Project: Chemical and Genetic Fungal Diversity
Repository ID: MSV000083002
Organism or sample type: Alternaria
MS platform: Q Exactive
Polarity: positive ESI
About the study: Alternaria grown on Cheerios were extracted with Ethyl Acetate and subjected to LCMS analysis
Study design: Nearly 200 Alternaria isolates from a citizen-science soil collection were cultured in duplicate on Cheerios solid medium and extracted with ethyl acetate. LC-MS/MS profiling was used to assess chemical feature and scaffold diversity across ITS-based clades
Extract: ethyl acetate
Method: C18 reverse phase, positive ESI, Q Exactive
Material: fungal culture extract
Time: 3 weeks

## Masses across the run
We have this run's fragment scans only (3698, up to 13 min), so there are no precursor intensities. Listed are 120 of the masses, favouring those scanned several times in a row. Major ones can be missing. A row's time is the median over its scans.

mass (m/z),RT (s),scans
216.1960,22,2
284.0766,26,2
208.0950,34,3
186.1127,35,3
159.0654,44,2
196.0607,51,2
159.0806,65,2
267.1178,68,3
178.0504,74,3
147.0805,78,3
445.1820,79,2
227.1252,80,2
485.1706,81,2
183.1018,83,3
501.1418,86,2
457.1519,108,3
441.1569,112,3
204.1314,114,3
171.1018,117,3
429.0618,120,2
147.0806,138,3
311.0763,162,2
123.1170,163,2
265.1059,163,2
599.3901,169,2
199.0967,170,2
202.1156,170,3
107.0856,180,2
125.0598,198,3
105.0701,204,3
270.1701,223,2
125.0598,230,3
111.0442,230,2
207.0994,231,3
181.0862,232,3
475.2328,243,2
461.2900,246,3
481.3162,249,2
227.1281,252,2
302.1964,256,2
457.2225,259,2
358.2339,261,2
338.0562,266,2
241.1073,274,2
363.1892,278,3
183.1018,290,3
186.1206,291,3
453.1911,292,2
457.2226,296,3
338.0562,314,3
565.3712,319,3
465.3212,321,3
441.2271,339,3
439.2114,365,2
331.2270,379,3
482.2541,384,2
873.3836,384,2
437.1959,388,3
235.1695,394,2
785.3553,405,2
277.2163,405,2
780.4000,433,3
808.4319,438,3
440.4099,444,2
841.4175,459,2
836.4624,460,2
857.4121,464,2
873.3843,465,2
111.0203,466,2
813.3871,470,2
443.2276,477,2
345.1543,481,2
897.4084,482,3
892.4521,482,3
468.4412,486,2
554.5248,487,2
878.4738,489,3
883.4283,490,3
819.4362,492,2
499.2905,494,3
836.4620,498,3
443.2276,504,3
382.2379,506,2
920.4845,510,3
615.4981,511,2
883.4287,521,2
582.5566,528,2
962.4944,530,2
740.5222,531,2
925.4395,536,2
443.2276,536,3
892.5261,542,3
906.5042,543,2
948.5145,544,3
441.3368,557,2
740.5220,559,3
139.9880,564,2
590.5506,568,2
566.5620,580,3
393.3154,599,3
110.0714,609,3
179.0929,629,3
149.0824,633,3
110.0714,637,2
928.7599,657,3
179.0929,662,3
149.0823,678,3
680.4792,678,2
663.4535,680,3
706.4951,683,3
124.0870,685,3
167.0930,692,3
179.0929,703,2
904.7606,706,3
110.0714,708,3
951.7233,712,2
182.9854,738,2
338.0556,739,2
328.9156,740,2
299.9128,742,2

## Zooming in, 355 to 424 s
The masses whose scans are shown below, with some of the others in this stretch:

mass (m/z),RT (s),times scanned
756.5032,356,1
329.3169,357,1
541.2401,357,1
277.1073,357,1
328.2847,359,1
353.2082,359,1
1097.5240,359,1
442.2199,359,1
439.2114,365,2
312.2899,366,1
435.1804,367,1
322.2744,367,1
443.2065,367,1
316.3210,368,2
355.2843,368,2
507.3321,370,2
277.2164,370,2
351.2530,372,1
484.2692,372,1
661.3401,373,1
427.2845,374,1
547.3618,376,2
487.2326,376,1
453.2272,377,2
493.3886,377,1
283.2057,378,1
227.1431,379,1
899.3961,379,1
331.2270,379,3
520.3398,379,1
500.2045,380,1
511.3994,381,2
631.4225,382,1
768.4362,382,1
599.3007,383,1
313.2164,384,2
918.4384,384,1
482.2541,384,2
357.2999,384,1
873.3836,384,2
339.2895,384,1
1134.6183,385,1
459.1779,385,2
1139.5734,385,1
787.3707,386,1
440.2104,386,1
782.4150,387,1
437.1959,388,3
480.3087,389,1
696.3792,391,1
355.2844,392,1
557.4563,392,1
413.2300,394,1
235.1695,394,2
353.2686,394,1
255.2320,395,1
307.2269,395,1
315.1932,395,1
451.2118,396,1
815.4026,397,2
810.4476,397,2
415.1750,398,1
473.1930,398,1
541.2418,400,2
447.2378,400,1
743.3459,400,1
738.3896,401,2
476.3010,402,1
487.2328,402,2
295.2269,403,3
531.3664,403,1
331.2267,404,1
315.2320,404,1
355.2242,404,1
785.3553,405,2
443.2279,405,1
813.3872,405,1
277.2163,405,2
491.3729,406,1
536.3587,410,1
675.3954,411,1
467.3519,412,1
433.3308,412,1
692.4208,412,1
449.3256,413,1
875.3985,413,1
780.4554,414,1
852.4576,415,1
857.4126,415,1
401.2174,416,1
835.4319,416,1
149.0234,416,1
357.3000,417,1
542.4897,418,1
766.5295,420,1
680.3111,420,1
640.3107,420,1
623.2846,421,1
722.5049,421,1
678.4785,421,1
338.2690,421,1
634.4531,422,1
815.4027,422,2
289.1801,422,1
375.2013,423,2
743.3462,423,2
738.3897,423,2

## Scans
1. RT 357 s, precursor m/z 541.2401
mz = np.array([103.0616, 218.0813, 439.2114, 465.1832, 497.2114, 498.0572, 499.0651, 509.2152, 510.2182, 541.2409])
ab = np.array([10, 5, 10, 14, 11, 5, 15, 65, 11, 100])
C28H38NaO9+; most likely C28H38O9 as [M+Na]+. No structure assigned. Confidence 0.87.
Possible structures for C28H38O9 [M+Na]+ (probability): COC(=O)CC1=C(C)C2CC3(C)C(=O)OC4OC(C)C(=O)C(C(=O)OC)(C43)C2(C)CC=C1C(C)(C)OC: 0.18; none of these: 0.82
Peak formulas, by exact mass: 541.2409: C28H38NaO9+ precursor; 509.2152: C27H34NaO8+ (loss of CH4O); 439.2114: C26H31O6+

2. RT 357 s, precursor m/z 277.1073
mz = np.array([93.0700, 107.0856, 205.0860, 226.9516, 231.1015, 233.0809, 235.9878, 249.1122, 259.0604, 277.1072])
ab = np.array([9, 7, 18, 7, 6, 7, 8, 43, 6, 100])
Composition C15H17O5+; not identified further. This scan alone may not settle the call. Confidence 0.95.
Peak formulas, by exact mass: 277.1072: C15H17O5+ precursor; 249.1122: C14H17O4+ (loss of CO); 233.0809: C13H13O4+ (loss of C2H4O); 231.1015: C14H15O3+ (loss of CH2O2); 205.0860: C12H13O3+ (loss of C3H4O2); 107.0856: C8H11+; 93.0700: C7H9+

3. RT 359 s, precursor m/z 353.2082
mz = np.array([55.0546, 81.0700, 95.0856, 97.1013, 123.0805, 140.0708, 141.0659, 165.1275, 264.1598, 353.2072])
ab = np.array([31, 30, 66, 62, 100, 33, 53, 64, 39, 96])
C21H30NaO3+; most likely C21H30O3 as [M+Na]+. No structure assigned. Another ion of the same compound would help confirm this. Confidence 0.72.
Peak formulas, by exact mass: 353.2072: C21H30NaO3+ precursor; 165.1275: C11H17O+; 123.0805: C8H11O+; 97.1013: C7H13+; 95.0856: C7H11+; 81.0700: C6H9+; 55.0546: C4H7+

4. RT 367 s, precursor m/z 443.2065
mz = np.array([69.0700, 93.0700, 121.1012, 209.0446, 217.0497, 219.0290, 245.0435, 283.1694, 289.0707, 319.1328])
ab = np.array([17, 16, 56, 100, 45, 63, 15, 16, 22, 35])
Best ion formula, uncertain: C25H31O7+. This scan alone may not settle the call. Confidence 0.71.
Peak formulas, by exact mass: 289.0707: C15H13O6+; 283.1694: C19H23O2+; 219.0290: C11H7O5+; 217.0497: C12H9O4+; 209.0446: C10H9O5+; 93.0700: C7H9+; 69.0700: C5H9+

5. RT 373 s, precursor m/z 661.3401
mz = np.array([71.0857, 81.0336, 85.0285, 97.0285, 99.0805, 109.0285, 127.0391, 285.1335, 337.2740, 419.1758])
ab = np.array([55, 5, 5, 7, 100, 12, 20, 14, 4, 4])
By mass alone: 127.0391 C6H7O3+, 109.0285 C6H5O2+, 99.0805 C6H11O+, 97.0285 C5H5O2+, 81.0336 C5H5O+, 71.0857 C5H11+. Tentative formulas, best first: C30H54NaO14+, score 0.28.

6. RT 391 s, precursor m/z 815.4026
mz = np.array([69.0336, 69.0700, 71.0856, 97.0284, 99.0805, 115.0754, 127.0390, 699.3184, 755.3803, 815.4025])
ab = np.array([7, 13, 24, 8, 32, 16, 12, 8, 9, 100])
C38H64NaO17+; most likely C38H64O17 as [M+Na]+. No structure assigned. Another ion of the same compound would help confirm this. Confidence 0.75.
Peak formulas, by exact mass: 815.4025: C38H64NaO17+ precursor; 699.3184: C32H52NaO15+; 127.0390: C6H7O3+; 115.0754: C6H11O2+; 99.0805: C6H11O+; 97.0284: C5H5O2+; 71.0856: C5H11+; 69.0700: C5H9+; 69.0336: C4H5O+

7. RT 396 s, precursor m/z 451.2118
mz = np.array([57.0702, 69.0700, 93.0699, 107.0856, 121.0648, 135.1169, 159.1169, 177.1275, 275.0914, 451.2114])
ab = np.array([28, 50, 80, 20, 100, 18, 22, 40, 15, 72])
Composition C27H31O6+; not identified further. Confidence 0.93.
Peak formulas, by exact mass: 451.2114: C27H31O6+ precursor; 275.0914: C15H15O5+; 177.1275: C12H17O+; 159.1169: C12H15+; 135.1169: C10H15+; 121.0648: C8H9O+; 107.0856: C8H11+; 93.0699: C7H9+; 69.0700: C5H9+; 57.0702: C4H9+

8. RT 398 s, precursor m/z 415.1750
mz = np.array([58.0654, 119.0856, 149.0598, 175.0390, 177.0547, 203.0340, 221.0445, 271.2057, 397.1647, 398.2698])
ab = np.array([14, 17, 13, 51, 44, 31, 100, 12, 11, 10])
Composition C23H27O7+; not identified further. Confidence 0.95.
Peak formulas, by exact mass: 397.1647: C23H25O6+ (loss of H2O); 221.0445: C11H9O5+; 203.0340: C11H7O4+; 177.0547: C10H9O3+; 175.0390: C10H7O3+; 149.0598: C9H9O2+; 119.0856: C9H11+

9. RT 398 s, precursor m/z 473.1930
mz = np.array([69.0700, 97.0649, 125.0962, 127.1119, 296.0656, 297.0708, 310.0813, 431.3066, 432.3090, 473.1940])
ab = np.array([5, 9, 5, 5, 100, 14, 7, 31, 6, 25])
By mass alone: 97.0649 C6H9O+, 69.0700 C5H9+.

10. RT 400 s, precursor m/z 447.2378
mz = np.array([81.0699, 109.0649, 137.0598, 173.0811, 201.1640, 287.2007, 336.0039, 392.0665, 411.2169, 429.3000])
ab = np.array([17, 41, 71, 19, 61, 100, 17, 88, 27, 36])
Composition C25H35O7+; not identified further. Confidence 0.98.
Peak formulas, by exact mass: 411.2169: C25H31O5+ (loss of 2 H2O); 287.2007: C19H27O2+; 201.1640: C15H21+; 173.0811: C8H13O4+; 137.0598: C8H9O2+; 109.0649: C7H9O+; 81.0699: C6H9+

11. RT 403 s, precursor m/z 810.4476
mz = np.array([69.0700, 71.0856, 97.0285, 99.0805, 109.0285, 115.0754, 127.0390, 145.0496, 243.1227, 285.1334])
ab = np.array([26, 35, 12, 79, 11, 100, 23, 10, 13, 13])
Comes out with scan 6, and the two masses fit one molecule, C38H64O17, as [M+Na]+ there and [M+NH4]+ here. The ion is then C38H68NO17+.
Peak formulas, by exact mass: 285.1334: C14H21O6+; 243.1227: C12H19O5+; 145.0496: C6H9O4+; 127.0390: C6H7O3+; 115.0754: C6H11O2+; 109.0285: C6H5O2+; 99.0805: C6H11O+; 97.0285: C5H5O2+; 71.0856: C5H11+; 69.0700: C5H9+

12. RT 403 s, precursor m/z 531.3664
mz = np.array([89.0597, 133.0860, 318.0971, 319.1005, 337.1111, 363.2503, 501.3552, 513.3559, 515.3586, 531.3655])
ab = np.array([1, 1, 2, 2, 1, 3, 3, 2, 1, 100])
C30H52NaO6+; most likely C30H52O6 as [M+Na]+. No structure assigned. Confidence 0.95.
Peak formulas, by exact mass: 531.3655: C30H52NaO6+ precursor; 513.3559: C30H50NaO5+ (loss of H2O); 501.3552: C29H50NaO5+ (loss of CH2O); 363.2503: C20H36NaO4+

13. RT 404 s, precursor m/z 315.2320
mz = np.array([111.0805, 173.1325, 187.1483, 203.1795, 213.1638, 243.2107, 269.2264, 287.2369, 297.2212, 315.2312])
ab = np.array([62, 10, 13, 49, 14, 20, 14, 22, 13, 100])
Composition C21H31O2+; not identified further. Confidence 1.00.
Peak formulas, by exact mass: 315.2312: C21H31O2+ precursor; 297.2212: C21H29O+ (loss of H2O); 287.2369: C20H31O+ (loss of CO); 269.2264: C20H29+ (loss of CH2O2); 243.2107: C18H27+ (loss of C3H4O2); 213.1638: C16H21+; 203.1795: C15H23+; 187.1483: C14H19+; 173.1325: C13H17+; 111.0805: C7H11O+

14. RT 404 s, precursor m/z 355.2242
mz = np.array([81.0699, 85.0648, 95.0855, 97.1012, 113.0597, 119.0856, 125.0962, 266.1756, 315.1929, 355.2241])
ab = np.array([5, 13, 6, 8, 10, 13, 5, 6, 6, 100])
C21H32NaO3+; most likely C21H32O3 as [M+Na]+. No structure assigned. Confidence 0.88.
Peak formulas, by exact mass: 355.2241: C21H32NaO3+ precursor; 315.1929: C18H28NaO3+ (loss of C3H4); 125.0962: C8H13O+; 119.0856: C9H11+; 113.0597: C6H9O2+; 97.1012: C7H13+; 95.0855: C7H11+; 85.0648: C5H9O+; 81.0699: C6H9+

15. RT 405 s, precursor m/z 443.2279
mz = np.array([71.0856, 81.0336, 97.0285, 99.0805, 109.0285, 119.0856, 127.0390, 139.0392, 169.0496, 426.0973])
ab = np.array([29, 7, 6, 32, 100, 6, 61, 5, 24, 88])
Composition C22H35O9+; not identified further. Confidence 0.97.
Peak formulas, by exact mass: 169.0496: C8H9O4+; 139.0392: C7H7O3+; 127.0390: C6H7O3+; 119.0856: C9H11+; 109.0285: C6H5O2+; 99.0805: C6H11O+; 97.0285: C5H5O2+; 81.0336: C5H5O+; 71.0856: C5H11+

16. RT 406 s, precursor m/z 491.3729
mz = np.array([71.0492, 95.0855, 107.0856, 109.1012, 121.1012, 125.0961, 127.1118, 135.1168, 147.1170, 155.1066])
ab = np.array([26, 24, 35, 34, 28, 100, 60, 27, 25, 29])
Composition C30H51O5+; not identified further. Confidence 1.00.
Peak formulas, by exact mass: 155.1066: C9H15O2+; 147.1170: C11H15+; 135.1168: C10H15+; 127.1118: C8H15O+; 125.0961: C8H13O+; 109.1012: C8H13+; 107.0856: C8H11+; 95.0855: C7H11+; 71.0492: C4H7O+

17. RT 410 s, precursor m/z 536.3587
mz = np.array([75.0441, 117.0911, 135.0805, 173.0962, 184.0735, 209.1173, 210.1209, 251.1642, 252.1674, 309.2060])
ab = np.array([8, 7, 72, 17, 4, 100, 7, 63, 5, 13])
C30H50NO7+; most likely C30H46O7 as [M+NH4]+. No structure assigned. Confidence 0.97. Class: Benzene and substituted derivatives.
Peak formulas, by exact mass: 309.2060: C18H29O4+; 251.1642: C15H23O3+; 209.1173: C12H17O3+; 173.0962: C12H13O+; 135.0805: C9H11O+; 117.0911: C6H13O2+; 75.0441: C3H7O2+

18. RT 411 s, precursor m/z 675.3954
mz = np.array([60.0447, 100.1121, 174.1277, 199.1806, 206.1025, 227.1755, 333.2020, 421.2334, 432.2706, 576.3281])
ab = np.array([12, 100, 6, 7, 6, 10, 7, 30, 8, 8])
Best ion formula, uncertain: C35H55N4O9+. Another ion of the same compound would help confirm this. Confidence 0.81.
Peak formulas, by exact mass: 576.3281: C30H46N3O8+ (loss of C5H9NO); 432.2706: C20H38N3O7+; 421.2334: C22H33N2O6+; 333.2020: C15H29N2O6+; 227.1755: C12H23N2O2+; 206.1025: C8H16NO5+; 199.1806: C11H23N2O+; 174.1277: C12H16N+; 100.1121: C6H14N+; 60.0447: C2H6NO+

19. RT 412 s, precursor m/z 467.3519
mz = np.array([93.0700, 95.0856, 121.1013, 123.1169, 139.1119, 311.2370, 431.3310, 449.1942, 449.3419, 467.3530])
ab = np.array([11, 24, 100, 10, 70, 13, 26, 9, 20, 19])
Composition C31H47O3+; not identified further. Confidence 0.98.
Peak formulas, by exact mass: 467.3530: C31H47O3+ precursor; 449.3419: C31H45O2+ (loss of H2O); 431.3310: C31H43O+ (loss of 2 H2O); 311.2370: C22H31O+; 139.1119: C9H15O+; 123.1169: C9H15+; 95.0856: C7H11+; 93.0700: C7H9+

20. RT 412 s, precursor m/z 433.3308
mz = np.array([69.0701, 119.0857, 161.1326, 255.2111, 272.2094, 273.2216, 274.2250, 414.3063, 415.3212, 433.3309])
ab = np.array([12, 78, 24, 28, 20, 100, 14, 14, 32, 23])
Composition C27H45O4+; not identified further. Confidence 0.99.
Peak formulas, by exact mass: 433.3309: C27H45O4+ precursor; 415.3212: C27H43O3+ (loss of H2O); 273.2216: C19H29O+; 255.2111: C19H27+; 161.1326: C12H17+; 119.0857: C9H11+; 69.0701: C5H9+

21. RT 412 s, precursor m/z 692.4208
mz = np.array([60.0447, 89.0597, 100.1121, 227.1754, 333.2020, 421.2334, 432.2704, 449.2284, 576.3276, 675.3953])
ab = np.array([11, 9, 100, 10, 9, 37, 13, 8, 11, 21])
C35H58N5O9+; most likely C35H54N4O9 as [M+NH4]+. No structure assigned. Confidence 0.93. Class: Peptidomimetics.
Peak formulas, by exact mass: 675.3953: C35H55N4O9+ (loss of NH3); 576.3276: C30H46N3O8+; 449.2284: C23H33N2O7+; 432.2704: C20H38N3O7+; 421.2334: C22H33N2O6+; 333.2020: C15H29N2O6+; 227.1754: C12H23N2O2+; 100.1121: C6H14N+; 60.0447: C2H6NO+

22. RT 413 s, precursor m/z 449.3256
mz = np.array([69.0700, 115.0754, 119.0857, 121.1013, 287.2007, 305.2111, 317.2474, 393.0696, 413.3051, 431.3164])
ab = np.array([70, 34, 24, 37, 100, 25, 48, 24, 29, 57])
Composition C27H45O5+; not identified further. Confidence 1.00.
Peak formulas, by exact mass: 431.3164: C27H43O4+ (loss of H2O); 413.3051: C27H41O3+ (loss of 2 H2O); 317.2474: C21H33O2+; 305.2111: C19H29O3+; 287.2007: C19H27O2+; 119.0857: C9H11+; 115.0754: C6H11O2+; 69.0700: C5H9+

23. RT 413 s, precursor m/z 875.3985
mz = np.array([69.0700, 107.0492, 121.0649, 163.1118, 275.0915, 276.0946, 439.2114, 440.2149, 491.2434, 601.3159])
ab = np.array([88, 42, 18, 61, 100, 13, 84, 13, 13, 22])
By mass alone: 163.1118 C11H15O+, 121.0649 C8H9O+, 107.0492 C7H7O+, 69.0700 C5H9+.

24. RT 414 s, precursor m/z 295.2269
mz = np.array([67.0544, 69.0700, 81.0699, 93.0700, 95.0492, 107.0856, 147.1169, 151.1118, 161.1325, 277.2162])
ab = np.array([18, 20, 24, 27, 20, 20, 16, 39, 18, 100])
C18H31O3+; most likely C18H30O3 as [M+H]+. No structure assigned. Confidence 0.99. Class: Fatty Acyls.
Peak formulas, by exact mass: 277.2162: C18H29O2+ (loss of H2O); 161.1325: C12H17+; 151.1118: C10H15O+; 147.1169: C11H15+; 107.0856: C8H11+; 95.0492: C6H7O+; 93.0700: C7H9+; 81.0699: C6H9+; 69.0700: C5H9+; 67.0544: C5H7+

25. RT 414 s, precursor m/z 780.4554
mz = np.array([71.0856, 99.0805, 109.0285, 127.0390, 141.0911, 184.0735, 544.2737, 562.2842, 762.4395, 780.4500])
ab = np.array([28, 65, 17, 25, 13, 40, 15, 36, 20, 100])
By mass alone: 141.0911 C8H13O2+, 127.0390 C6H7O3+, 109.0285 C6H5O2+, 99.0805 C6H11O+, 71.0856 C5H11+.

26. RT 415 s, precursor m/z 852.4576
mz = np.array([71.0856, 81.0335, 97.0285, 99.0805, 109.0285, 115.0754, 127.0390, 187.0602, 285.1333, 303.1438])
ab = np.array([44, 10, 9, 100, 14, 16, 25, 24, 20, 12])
Best ion formula, uncertain: C40H70NO18+. Another ion of the same compound would help confirm this. Confidence 0.58.
Peak formulas, by exact mass: 303.1438: C14H23O7+; 285.1333: C14H21O6+; 187.0602: C8H11O5+; 127.0390: C6H7O3+; 115.0754: C6H11O2+; 109.0285: C6H5O2+; 99.0805: C6H11O+; 97.0285: C5H5O2+; 81.0335: C5H5O+; 71.0856: C5H11+

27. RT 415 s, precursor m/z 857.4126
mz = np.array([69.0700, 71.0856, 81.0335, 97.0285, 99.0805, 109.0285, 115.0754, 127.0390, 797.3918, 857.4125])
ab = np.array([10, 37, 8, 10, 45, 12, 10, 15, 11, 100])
Best ion formula, uncertain: C40H66NaO18+. Another ion of the same compound would help confirm this. Confidence 0.72.
Peak formulas, by exact mass: 857.4125: C40H66NaO18+ precursor; 797.3918: C38H62NaO16+ (loss of C2H4O2); 127.0390: C6H7O3+; 115.0754: C6H11O2+; 109.0285: C6H5O2+; 99.0805: C6H11O+; 97.0285: C5H5O2+; 81.0335: C5H5O+; 71.0856: C5H11+; 69.0700: C5H9+

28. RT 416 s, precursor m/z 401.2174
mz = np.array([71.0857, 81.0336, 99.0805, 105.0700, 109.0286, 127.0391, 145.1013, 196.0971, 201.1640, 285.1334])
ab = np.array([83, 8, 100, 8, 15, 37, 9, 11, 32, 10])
C20H33O8+; most likely C20H32O8 as [M+H]+. No structure assigned. Confidence 0.74.
Peak formulas, by exact mass: 285.1334: C14H21O6+; 201.1640: C15H21+; 145.1013: C11H13+; 127.0391: C6H7O3+; 109.0286: C6H5O2+; 105.0700: C8H9+; 99.0805: C6H11O+; 81.0336: C5H5O+; 71.0857: C5H11+

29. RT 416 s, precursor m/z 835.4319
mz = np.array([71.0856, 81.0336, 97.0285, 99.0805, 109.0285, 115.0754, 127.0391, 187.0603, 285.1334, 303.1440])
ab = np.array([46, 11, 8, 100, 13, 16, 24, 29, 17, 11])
Best ion formula, uncertain: C40H67O18+. Confidence 0.75.
Peak formulas, by exact mass: 303.1440: C14H23O7+; 285.1334: C14H21O6+; 187.0603: C8H11O5+; 127.0391: C6H7O3+; 115.0754: C6H11O2+; 109.0285: C6H5O2+; 99.0805: C6H11O+; 97.0285: C5H5O2+; 81.0336: C5H5O+; 71.0856: C5H11+

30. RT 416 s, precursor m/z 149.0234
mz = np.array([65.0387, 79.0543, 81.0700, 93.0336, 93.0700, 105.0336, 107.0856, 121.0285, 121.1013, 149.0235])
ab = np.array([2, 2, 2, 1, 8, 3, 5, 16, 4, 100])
Composition C8H5O3+; not identified further. Confidence 1.00.
Peak formulas, by exact mass: 149.0235: C8H5O3+ precursor; 121.0285: C7H5O2+ (loss of CO); 105.0336: C7H5O+ (loss of CO2); 93.0336: C6H5O+ (loss of C2O2); 65.0387: C5H5+ (loss of C3O3)

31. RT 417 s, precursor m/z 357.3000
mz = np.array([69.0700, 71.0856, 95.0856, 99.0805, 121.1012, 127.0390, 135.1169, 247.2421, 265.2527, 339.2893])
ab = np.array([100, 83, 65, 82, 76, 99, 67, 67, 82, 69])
C21H41O4+; most likely C21H40O4 as [M+H]+. No structure assigned. Confidence 0.92. Class: Glycerolipids.
Peak formulas, by exact mass: 339.2893: C21H39O3+ (loss of H2O); 265.2527: C18H33O+ (loss of C3H8O3); 247.2421: C18H31+; 135.1169: C10H15+; 127.0390: C6H7O3+; 99.0805: C6H11O+; 95.0856: C7H11+; 71.0856: C5H11+; 69.0700: C5H9+

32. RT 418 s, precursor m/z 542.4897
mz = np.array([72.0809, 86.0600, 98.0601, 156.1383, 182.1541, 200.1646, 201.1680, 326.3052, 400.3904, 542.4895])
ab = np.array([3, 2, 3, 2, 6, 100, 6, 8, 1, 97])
Best ion formula, uncertain: C31H64N3O4+. Confidence 0.58.
Peak formulas, by exact mass: 542.4895: C31H64N3O4+ precursor; 326.3052: C20H40NO2+; 200.1646: C11H22NO2+; 182.1541: C11H20NO+

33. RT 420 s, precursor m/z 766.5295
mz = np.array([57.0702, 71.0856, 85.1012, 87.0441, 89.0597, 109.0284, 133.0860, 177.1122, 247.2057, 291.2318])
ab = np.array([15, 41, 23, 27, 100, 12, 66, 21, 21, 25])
Tentatively CCCCCCCCCc1ccc(OCCOCCOCCOCCOCCOCCOCCOCCOCCOCCOCCOCCO)cc1 or a related isomer (C39H72O13, [M+NH4]+). Confidence 0.52.
Possible structures for C39H72O13 [M+NH4]+ (probability): CCCCCCCCCc1ccc(OCCOCCOCCOCCOCCOCCOCCOCCOCCOCCOCCOCCO)cc1: 0.33; CCCCCCC(C)(C)c1ccc(OCCOCCOCCOCCOCCOCCOCCOCCOCCOCCOCCOCCO)cc1: 0.04; none of these: 0.63
Peak formulas, by exact mass: 291.2318: C19H31O2+; 247.2057: C17H27O+; 177.1122: C8H17O4+; 133.0860: C6H13O3+; 109.0284: C6H5O2+; 89.0597: C4H9O2+; 87.0441: C4H7O2+; 85.1012: C6H13+; 71.0856: C5H11+; 57.0702: C4H9+

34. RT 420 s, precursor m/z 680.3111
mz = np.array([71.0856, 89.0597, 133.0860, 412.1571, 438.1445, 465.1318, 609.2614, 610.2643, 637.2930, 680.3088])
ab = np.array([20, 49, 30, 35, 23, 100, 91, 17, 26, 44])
By mass alone: 133.0860 C6H13O3+, 89.0597 C4H9O2+, 71.0856 C5H11+.

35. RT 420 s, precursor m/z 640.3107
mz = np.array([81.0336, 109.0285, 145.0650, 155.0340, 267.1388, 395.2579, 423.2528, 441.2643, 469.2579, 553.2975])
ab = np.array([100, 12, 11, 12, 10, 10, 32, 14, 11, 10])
By mass alone: 155.0340 C7H7O4+, 109.0285 C6H5O2+, 81.0336 C5H5O+. Tentative formulas, best first: C33H47NNaO10+, score 0.08.

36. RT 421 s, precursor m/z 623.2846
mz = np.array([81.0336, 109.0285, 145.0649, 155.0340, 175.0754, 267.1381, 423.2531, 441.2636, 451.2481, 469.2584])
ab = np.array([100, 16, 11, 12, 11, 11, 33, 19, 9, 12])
Best ion formula, uncertain: C33H44NaO10+. Another ion of the same compound would help confirm this. Confidence 0.62.
Peak formulas, by exact mass: 469.2584: C28H37O6+; 451.2481: C28H35O5+; 441.2636: C27H37O5+; 423.2531: C27H35O4+; 267.1381: C18H19O2+; 175.0754: C11H11O2+; 155.0340: C7H7O4+; 145.0649: C10H9O+; 109.0285: C6H5O2+; 81.0336: C5H5O+

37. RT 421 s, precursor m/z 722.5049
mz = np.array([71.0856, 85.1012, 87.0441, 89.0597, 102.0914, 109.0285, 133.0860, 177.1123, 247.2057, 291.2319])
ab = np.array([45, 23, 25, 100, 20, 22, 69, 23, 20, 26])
Tentatively CCCCCCCCCc1ccc(OCCOCCOCCOCCOCCOCCOCCOCCOCCOCCOCCO)cc1 or a related isomer (C37H68O12, [M+NH4]+). Confidence 0.52. Class: Phenol ethers.
Possible structures for C37H68O12 [M+NH4]+ (probability): CCCCCCCCCc1ccc(OCCOCCOCCOCCOCCOCCOCCOCCOCCOCCOCCO)cc1: 0.37; CCCCCCC(C)(C)c1ccc(OCCOCCOCCOCCOCCOCCOCCOCCOCCOCCOCCO)cc1: 0.11; CCC(C)CCC(CC)c1ccc(OCCOCCOCCOCCOCCOCCOCCOCCOCCOCCOCCO)cc1: 0.06; none of these: 0.46
Peak formulas, by exact mass: 291.2319: C19H31O2+; 247.2057: C17H27O+; 177.1123: C8H17O4+; 133.0860: C6H13O3+; 109.0285: C6H5O2+; 89.0597: C4H9O2+; 87.0441: C4H7O2+; 85.1012: C6H13+; 71.0856: C5H11+

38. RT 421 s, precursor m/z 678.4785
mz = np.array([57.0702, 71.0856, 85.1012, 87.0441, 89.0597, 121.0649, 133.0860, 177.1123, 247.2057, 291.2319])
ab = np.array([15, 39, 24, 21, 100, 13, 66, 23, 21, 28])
Composition C35H68NO11+; not identified further. Confidence 0.99.
Peak formulas, by exact mass: 291.2319: C19H31O2+; 247.2057: C17H27O+; 177.1123: C8H17O4+; 133.0860: C6H13O3+; 121.0649: C8H9O+; 89.0597: C4H9O2+; 87.0441: C4H7O2+; 85.1012: C6H13+; 71.0856: C5H11+; 57.0702: C4H9+

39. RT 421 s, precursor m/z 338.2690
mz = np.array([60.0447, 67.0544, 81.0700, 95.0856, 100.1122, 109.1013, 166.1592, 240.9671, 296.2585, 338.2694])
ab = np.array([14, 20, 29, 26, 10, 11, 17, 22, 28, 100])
Composition C20H36NO3+; not identified further. Confidence 0.93.
Peak formulas, by exact mass: 338.2694: C20H36NO3+ precursor; 296.2585: C18H34NO2+ (loss of C2H2O); 166.1592: C11H20N+; 109.1013: C8H13+; 100.1122: C6H14N+; 95.0856: C7H11+; 81.0700: C6H9+; 67.0544: C5H7+; 60.0447: C2H6NO+

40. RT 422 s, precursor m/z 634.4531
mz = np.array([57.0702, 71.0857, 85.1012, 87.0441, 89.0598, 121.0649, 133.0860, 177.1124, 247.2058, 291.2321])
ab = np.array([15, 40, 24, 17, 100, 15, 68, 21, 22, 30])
C33H60O10, seen as [M+NH4]+. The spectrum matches Nonoxynol-9, CCCCCCCCCc1ccc(OCCOCCOCCOCCOCCOCCOCCOCCOCCO)cc1 (MSI level 2).
Peak formulas, by exact mass: 291.2321: C19H31O2+ (piece *CCOCCOc1ccc(CCCCCCCCC)cc1); 247.2058: C17H27O+ (piece *CCOc1ccc(CCCCCCCCC)cc1); 177.1124: C8H17O4+ (piece *CCOCCOCCOCCO); 133.0860: C6H13O3+ (piece *CCOCCOCCO); 121.0649: C8H9O+; 89.0598: C4H9O2+ (piece *CCOCCO); 87.0441: C4H7O2+; 85.1012: C6H13+ (piece *CCCCCC); 71.0857: C5H11+ (piece *CCCCC); 57.0702: C4H9+ (piece *CCCC)

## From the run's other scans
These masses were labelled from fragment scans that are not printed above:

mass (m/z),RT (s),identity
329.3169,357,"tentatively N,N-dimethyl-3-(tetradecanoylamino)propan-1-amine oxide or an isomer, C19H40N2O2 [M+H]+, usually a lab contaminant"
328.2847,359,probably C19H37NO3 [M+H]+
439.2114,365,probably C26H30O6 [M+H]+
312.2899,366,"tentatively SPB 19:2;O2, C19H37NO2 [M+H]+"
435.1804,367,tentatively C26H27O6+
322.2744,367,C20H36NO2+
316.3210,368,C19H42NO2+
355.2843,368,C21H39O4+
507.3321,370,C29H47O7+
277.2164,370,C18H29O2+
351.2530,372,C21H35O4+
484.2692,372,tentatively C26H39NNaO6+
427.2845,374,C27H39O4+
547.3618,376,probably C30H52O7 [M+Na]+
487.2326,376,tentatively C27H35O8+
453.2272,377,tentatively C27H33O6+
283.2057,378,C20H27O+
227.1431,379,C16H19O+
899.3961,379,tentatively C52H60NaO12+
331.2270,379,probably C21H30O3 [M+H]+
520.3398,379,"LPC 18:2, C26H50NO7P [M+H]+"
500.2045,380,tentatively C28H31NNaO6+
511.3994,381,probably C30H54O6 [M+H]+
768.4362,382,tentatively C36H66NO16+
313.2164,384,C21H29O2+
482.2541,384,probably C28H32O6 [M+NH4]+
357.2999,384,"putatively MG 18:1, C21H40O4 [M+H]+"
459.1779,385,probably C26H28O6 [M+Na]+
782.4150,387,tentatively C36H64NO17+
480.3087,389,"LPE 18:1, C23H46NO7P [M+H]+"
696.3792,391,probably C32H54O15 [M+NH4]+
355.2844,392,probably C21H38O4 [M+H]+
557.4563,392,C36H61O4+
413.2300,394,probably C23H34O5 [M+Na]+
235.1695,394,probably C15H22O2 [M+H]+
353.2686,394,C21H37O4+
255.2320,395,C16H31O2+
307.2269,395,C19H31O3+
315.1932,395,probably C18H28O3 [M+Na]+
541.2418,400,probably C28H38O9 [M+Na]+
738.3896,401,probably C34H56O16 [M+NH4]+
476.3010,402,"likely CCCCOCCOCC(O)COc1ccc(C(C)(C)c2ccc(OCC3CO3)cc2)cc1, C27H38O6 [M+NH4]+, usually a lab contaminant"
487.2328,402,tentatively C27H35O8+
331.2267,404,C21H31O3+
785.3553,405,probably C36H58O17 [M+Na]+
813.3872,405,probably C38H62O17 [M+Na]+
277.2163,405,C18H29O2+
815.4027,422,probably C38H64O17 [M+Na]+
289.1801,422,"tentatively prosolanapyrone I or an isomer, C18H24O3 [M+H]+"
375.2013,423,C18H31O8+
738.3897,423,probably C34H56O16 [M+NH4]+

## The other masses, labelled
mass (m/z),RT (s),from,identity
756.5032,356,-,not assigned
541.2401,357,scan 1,probably C28H38O9 [M+Na]+
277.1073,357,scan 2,probably C15H17O5+
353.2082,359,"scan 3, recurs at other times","probably C21H30O3 [M+Na]+ (perhaps background, or a peak's tail)"
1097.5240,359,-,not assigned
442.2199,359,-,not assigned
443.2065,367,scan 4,tentatively C25H31O7+
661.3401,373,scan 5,not assigned
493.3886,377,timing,probably [M+H-H2O]+ of the molecule that gives 511.3994 (C30H54O6)
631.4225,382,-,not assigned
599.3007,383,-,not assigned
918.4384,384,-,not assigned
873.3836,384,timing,probably [2M+H]+ of the molecule that gives 459.1779 (C26H28O6)
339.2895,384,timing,probably [M+H-H2O]+ of the molecule that gives 357.2999 (putatively MG 18:1)
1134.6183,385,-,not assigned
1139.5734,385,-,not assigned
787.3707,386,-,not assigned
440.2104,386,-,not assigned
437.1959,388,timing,probably [M+H]+ of the molecule that gives 459.1779 (C26H28O6)
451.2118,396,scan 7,C27H31O6+
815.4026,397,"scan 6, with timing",probably [M+Na]+ of the molecule that gives 810.4476 (C38H64O17)
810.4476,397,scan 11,probably C38H64O17 [M+NH4]+
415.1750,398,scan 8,C23H27O7+
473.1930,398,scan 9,not assigned
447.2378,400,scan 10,C25H35O7+
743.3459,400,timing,probably [M+Na]+ of the molecule that gives 738.3896 (C34H56O16)
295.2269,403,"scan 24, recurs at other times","probably C18H30O3 [M+H]+ (perhaps background, or a peak's tail)"
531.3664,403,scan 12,probably C30H52O6 [M+Na]+
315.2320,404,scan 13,C21H31O2+
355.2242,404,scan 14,probably C21H32O3 [M+Na]+
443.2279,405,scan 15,C22H35O9+
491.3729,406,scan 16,C30H51O5+
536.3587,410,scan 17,probably C30H46O7 [M+NH4]+
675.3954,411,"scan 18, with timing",probably [M+H]+ of the molecule that gives 692.4208 (C35H54N4O9)
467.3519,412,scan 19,C31H47O3+
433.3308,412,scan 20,C27H45O4+
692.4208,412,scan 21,probably C35H54N4O9 [M+NH4]+
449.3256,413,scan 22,C27H45O5+
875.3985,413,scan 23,not assigned
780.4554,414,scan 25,not assigned
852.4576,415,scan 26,tentatively C40H70NO18+
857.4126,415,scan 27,tentatively C40H66NaO18+
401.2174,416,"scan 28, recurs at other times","probably C20H32O8 [M+H]+ (perhaps background, or a peak's tail)"
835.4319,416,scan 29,tentatively C40H67O18+
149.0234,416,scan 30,C8H5O3+
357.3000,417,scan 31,probably C21H40O4 [M+H]+
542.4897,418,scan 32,tentatively C31H64N3O4+
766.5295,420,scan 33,"tentatively CCCCCCCCCc1ccc(OCCOCCOCCOCCOCCOCCOCCOCCOCCOCCOCCOCCO)cc1 or an isomer, C39H72O13 [M+NH4]+, usually a lab contaminant"
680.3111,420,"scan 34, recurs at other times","not assigned (perhaps background, or a peak's tail)"
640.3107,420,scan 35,not assigned
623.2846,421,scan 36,tentatively C33H44NaO10+
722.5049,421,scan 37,"tentatively CCCCCCCCCc1ccc(OCCOCCOCCOCCOCCOCCOCCOCCOCCOCCOCCO)cc1 or an isomer, C37H68O12 [M+NH4]+, usually a lab contaminant"
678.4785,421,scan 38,"C35H68NO11+, in a PEG-type series, so probably a contaminant"
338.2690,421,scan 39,C20H36NO3+
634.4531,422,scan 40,"putatively Nonoxynol-9, C33H60O10 [M+NH4]+, usually a lab contaminant"
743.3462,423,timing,probably [M+Na]+ of the molecule that gives 738.3897 (C34H56O16)

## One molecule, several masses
- At 381 s, 2 masses probably come from one molecule, C30H54O6: 511.3994 [M+H]+ and 493.3886 [M+H-H2O]+.
- At 384 s, 2 masses probably come from one molecule, putatively MG 18:1 (C21H40O4): 357.2999 [M+H]+ and 339.2895 [M+H-H2O]+.
- At 385 s, 3 masses probably come from one molecule, C26H28O6: 459.1779 [M+Na]+, 437.1959 [M+H]+ and 873.3836 [2M+H]+.
- At 397 s, 2 masses probably come from one molecule, C38H64O17: 810.4476 [M+NH4]+ and 815.4026 [M+Na]+.
- At 401 s, 2 masses probably come from one molecule, C34H56O16: 738.3896 [M+NH4]+ and 743.3459 [M+Na]+.
- At 412 s, 2 masses probably come from one molecule, C35H54N4O9: 692.4208 [M+NH4]+ and 675.3954 [M+H]+.
- At 423 s, 2 masses probably come from one molecule, C34H56O16: 738.3897 [M+NH4]+ and 743.3462 [M+Na]+.